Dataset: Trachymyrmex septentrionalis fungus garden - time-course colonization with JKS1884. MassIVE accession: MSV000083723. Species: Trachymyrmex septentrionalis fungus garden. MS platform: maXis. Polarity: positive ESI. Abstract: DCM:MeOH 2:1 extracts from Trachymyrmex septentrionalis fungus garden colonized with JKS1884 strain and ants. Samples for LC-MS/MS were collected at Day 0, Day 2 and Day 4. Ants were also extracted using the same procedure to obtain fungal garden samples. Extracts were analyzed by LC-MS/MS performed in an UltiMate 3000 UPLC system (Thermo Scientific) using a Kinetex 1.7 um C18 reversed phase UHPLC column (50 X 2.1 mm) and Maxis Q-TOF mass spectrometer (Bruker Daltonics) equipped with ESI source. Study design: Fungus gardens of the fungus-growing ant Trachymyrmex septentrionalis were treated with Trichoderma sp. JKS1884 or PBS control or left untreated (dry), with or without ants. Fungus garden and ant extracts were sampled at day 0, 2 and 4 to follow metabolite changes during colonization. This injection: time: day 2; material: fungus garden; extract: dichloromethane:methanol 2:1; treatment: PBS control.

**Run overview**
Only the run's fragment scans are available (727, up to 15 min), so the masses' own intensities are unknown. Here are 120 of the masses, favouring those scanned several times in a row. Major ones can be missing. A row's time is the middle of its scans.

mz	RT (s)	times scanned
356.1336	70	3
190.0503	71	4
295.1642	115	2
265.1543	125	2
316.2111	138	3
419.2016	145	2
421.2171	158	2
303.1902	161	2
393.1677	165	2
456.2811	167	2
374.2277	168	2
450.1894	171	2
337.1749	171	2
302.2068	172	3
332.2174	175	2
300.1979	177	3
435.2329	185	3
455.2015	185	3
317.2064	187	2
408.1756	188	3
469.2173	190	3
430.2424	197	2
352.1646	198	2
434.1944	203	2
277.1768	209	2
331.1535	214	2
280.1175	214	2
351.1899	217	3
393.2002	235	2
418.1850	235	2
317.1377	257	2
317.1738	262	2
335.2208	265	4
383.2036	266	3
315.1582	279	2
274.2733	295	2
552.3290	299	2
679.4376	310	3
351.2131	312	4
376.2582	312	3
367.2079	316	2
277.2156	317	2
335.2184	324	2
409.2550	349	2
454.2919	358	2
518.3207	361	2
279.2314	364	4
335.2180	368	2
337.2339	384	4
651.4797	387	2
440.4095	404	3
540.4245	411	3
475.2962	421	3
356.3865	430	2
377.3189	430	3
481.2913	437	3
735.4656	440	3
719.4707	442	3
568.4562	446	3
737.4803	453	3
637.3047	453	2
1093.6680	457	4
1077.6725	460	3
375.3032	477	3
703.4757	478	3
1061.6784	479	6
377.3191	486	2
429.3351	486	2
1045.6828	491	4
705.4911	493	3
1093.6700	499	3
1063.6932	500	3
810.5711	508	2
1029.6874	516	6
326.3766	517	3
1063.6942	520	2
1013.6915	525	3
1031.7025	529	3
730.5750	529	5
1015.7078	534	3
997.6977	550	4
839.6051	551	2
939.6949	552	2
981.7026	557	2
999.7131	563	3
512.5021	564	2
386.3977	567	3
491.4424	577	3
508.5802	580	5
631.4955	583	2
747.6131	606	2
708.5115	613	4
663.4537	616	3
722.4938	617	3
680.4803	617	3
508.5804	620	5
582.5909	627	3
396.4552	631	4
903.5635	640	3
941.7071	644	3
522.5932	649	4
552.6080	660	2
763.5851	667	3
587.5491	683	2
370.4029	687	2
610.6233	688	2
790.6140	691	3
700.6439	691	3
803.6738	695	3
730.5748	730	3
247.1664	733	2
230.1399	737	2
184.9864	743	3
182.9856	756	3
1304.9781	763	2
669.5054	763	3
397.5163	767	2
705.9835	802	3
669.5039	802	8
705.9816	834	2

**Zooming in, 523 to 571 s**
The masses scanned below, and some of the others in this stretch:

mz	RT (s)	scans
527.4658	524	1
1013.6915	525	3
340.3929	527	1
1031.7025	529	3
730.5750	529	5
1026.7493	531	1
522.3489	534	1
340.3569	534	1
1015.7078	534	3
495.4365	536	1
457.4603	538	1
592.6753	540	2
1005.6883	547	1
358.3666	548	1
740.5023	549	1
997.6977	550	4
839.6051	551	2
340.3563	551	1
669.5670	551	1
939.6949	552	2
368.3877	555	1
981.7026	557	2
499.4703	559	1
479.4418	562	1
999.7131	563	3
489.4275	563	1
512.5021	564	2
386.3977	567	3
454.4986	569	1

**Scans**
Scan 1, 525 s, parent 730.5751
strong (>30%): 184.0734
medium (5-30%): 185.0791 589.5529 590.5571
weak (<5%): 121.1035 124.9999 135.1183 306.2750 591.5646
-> Ion formula C41H81NO7P+; adduct and structure open. Confidence 0.99. Likely class: Glycerophospholipids.
Peak assignments:
- 184.0734 C5H15NO4P+

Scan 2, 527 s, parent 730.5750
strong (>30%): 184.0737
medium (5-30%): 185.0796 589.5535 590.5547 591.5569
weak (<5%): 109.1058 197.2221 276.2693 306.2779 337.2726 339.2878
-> Ion formula C41H81NO7P+; adduct and structure open. Confidence 0.99. Likely class: Glycerophospholipids.
Peak assignments:
- 590.5547 C38H72NO3+ (loss of C3H9O4P)
- 184.0737 C5H15NO4P+

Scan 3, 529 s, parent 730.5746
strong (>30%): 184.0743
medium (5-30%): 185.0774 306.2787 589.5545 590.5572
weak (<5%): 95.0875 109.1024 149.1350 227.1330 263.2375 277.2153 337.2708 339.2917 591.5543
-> Ion formula C41H81NO7P+; adduct and structure open. Confidence 0.99. Likely class: Glycerophospholipids.
Peak assignments:
- 589.5545 C39H73O3+ (loss of C2H8NO4P)
- 339.2917 C21H39O3+
- 306.2787 C20H36NO+
- 184.0743 C5H15NO4P+

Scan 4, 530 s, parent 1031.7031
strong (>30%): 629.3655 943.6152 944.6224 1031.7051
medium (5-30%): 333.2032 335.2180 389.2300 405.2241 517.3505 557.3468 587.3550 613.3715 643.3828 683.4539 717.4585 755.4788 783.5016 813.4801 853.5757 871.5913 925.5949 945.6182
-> Tentative composition C61H101NaO9P+. Another ion of the same compound would help confirm this.

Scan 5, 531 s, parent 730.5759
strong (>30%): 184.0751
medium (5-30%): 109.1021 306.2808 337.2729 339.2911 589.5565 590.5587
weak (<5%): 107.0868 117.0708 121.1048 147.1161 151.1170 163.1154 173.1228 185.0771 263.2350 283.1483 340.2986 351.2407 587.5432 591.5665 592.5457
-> Ion formula C41H81NO7P+; adduct and structure open. Confidence 0.99. Likely class: Glycerophospholipids.
Peak assignments:
- 589.5565 C39H73O3+ (loss of C2H8NO4P)
- 339.2911 C21H39O3+
- 306.2808 C20H36NO+
- 184.0751 C5H15NO4P+
- 109.1021 C8H13+

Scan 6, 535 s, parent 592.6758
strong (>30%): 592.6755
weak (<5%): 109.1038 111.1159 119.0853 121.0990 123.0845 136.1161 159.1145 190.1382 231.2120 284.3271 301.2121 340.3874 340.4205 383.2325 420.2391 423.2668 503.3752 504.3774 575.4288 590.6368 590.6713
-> Ion formula C41H86N+; adduct and structure open. This scan alone may not settle the call.

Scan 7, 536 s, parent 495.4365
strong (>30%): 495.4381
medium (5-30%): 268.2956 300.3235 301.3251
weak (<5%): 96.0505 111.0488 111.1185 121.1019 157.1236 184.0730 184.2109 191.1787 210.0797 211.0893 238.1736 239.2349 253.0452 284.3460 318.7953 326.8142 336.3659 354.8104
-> Tentative composition C29H60NaO4+. Another ion of the same compound would help confirm this.

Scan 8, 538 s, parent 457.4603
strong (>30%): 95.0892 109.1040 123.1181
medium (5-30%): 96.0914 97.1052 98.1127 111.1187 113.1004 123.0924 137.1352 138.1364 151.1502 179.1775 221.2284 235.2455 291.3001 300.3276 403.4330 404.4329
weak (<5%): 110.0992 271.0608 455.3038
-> C29H61O3+; most likely C29H60O3 as [M+H]+. No structure assigned. Some main peaks are unassigned, so the spectrum may be mixed.

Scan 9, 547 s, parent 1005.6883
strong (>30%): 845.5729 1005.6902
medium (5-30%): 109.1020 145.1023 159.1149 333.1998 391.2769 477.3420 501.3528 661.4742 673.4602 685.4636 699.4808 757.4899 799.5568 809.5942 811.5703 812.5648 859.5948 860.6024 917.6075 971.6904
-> Fragments with one fitting formula: 145.1023 C11H13+, 109.1020 C8H13+.

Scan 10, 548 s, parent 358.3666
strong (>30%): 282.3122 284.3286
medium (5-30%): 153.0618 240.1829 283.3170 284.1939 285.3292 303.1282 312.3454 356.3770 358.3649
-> Ion formula C22H48NO2+; adduct and structure open. This scan alone may not settle the call.

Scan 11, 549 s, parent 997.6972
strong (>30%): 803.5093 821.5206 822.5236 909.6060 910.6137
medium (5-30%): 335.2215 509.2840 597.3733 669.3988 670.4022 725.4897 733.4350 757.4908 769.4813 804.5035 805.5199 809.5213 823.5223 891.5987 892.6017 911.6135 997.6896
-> Tentative composition C61H99NaO7P+. Another ion of the same compound would help confirm this.

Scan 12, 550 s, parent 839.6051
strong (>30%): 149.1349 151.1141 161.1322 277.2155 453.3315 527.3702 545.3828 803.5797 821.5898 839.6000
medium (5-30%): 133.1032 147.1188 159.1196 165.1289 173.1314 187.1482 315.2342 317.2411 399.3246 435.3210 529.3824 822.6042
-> Fragments with one fitting formula: 165.1289 C11H17O+.

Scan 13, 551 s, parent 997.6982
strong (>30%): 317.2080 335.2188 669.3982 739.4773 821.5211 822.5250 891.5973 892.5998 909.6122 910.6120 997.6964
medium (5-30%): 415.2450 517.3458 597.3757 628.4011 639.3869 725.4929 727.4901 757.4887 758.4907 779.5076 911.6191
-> Tentative composition C61H99NaO7P+. Another ion of the same compound would help confirm this. Confidence 0.72.
Peak assignments:
- 997.6964 C61H99NaO7P+ (precursor)
- 909.6122 C56H87NaO6P+ (loss of C5H12O)
- 739.4773 C44H68O7P+
- 669.3982 C39H58O7P+
- 639.3869 C38H56O6P+
- 628.4011 C39H58NaO3P+•
- 335.2188 C18H32NaO4+

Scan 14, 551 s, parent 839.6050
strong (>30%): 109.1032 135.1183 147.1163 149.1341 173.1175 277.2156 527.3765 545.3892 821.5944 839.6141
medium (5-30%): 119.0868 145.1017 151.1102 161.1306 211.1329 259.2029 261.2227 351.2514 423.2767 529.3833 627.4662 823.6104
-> Fragments with one fitting formula: 149.1341 C11H17+, 145.1017 C11H13+, 135.1183 C10H15+, 119.0868 C9H11+.

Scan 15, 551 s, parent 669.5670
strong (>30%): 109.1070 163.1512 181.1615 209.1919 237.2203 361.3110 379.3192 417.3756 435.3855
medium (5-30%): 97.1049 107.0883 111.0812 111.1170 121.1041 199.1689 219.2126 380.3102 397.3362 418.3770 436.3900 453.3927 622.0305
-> Fragments with one fitting formula: 111.1170 C8H15+.

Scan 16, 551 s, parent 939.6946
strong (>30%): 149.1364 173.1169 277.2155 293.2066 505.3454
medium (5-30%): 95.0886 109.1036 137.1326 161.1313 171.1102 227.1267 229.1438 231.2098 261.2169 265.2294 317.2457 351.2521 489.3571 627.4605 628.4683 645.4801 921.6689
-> Fragments with one fitting formula: 137.1326 C10H17+.

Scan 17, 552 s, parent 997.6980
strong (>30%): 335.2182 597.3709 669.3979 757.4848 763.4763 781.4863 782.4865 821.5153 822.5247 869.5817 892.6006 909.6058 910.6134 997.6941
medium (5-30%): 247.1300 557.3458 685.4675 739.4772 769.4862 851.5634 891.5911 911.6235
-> Tentative composition C61H99NaO7P+. Another ion of the same compound would help confirm this.

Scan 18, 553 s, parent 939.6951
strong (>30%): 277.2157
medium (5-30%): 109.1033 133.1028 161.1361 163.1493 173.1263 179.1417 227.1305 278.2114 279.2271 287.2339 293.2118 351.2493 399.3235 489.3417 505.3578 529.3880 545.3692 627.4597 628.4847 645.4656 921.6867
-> Fragments with one fitting formula: 163.1493 C12H19+, 133.1028 C10H13+.

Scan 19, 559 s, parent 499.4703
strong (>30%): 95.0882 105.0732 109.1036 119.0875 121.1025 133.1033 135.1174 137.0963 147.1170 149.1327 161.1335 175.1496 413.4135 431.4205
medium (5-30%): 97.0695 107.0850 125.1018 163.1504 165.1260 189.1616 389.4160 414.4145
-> Ion formula C31H63O4+; adduct and structure open.

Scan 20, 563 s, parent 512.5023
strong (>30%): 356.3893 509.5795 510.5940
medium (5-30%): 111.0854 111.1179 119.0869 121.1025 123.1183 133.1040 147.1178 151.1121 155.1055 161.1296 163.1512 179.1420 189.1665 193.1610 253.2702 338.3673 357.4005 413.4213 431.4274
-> Ion formula C32H66NO3+; adduct and structure open. This scan alone may not settle the call. Some main peaks are unassigned, so the spectrum may be mixed.

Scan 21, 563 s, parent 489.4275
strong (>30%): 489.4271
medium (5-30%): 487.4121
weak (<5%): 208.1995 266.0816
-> Tentative composition C30H58NaO3+. Another ion of the same compound would help confirm this.

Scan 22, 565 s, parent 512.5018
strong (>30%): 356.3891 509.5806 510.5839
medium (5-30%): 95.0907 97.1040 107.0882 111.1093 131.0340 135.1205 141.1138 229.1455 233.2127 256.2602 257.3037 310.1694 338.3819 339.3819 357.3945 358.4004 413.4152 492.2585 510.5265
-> Tentative composition C32H66NO3+. Some main peaks are unassigned, so the spectrum may be mixed.

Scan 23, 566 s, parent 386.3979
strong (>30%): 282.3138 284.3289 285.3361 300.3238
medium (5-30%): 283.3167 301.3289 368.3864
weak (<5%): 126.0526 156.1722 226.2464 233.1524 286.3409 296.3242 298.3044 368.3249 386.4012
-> Tentative composition C24H52NO2+. Another ion of the same compound would help confirm this.

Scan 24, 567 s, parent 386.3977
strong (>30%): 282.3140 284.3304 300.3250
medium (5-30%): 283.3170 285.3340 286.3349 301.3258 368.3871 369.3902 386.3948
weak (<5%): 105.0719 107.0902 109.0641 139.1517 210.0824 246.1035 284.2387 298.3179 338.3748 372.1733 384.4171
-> Tentative composition C24H52NO2+. Another ion of the same compound would help confirm this.

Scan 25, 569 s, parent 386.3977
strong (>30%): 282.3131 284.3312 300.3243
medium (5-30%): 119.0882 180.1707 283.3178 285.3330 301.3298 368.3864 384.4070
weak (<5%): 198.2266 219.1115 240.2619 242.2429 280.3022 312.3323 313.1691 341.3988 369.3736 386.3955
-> Tentative composition C24H52NO2+. Another ion of the same compound would help confirm this.

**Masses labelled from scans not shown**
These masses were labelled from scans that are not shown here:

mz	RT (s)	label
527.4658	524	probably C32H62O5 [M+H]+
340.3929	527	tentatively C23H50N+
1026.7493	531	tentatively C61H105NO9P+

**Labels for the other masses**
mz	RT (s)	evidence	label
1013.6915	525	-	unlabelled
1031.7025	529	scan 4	tentatively C61H101NaO9P+
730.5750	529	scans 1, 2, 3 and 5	C41H81NO7P+
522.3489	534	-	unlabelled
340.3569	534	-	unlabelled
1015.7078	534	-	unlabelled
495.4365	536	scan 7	tentatively C29H60NaO4+
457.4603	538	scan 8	probably C29H60O3 [M+H]+ (the spectrum may be mixed)
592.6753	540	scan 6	probably C41H86N+
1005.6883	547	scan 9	unlabelled
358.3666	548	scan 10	probably C22H48NO2+
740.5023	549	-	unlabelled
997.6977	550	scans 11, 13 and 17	tentatively C61H99NaO7P+
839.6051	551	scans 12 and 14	unlabelled
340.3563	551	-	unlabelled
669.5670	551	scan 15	unlabelled
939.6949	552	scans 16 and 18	unlabelled
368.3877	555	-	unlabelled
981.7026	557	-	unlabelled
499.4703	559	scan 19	probably C31H63O4+
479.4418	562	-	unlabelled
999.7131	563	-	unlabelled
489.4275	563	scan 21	tentatively C30H58NaO3+
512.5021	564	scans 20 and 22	probably C32H66NO3+ (the spectrum may be mixed)
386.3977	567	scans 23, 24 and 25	tentatively C24H52NO2+
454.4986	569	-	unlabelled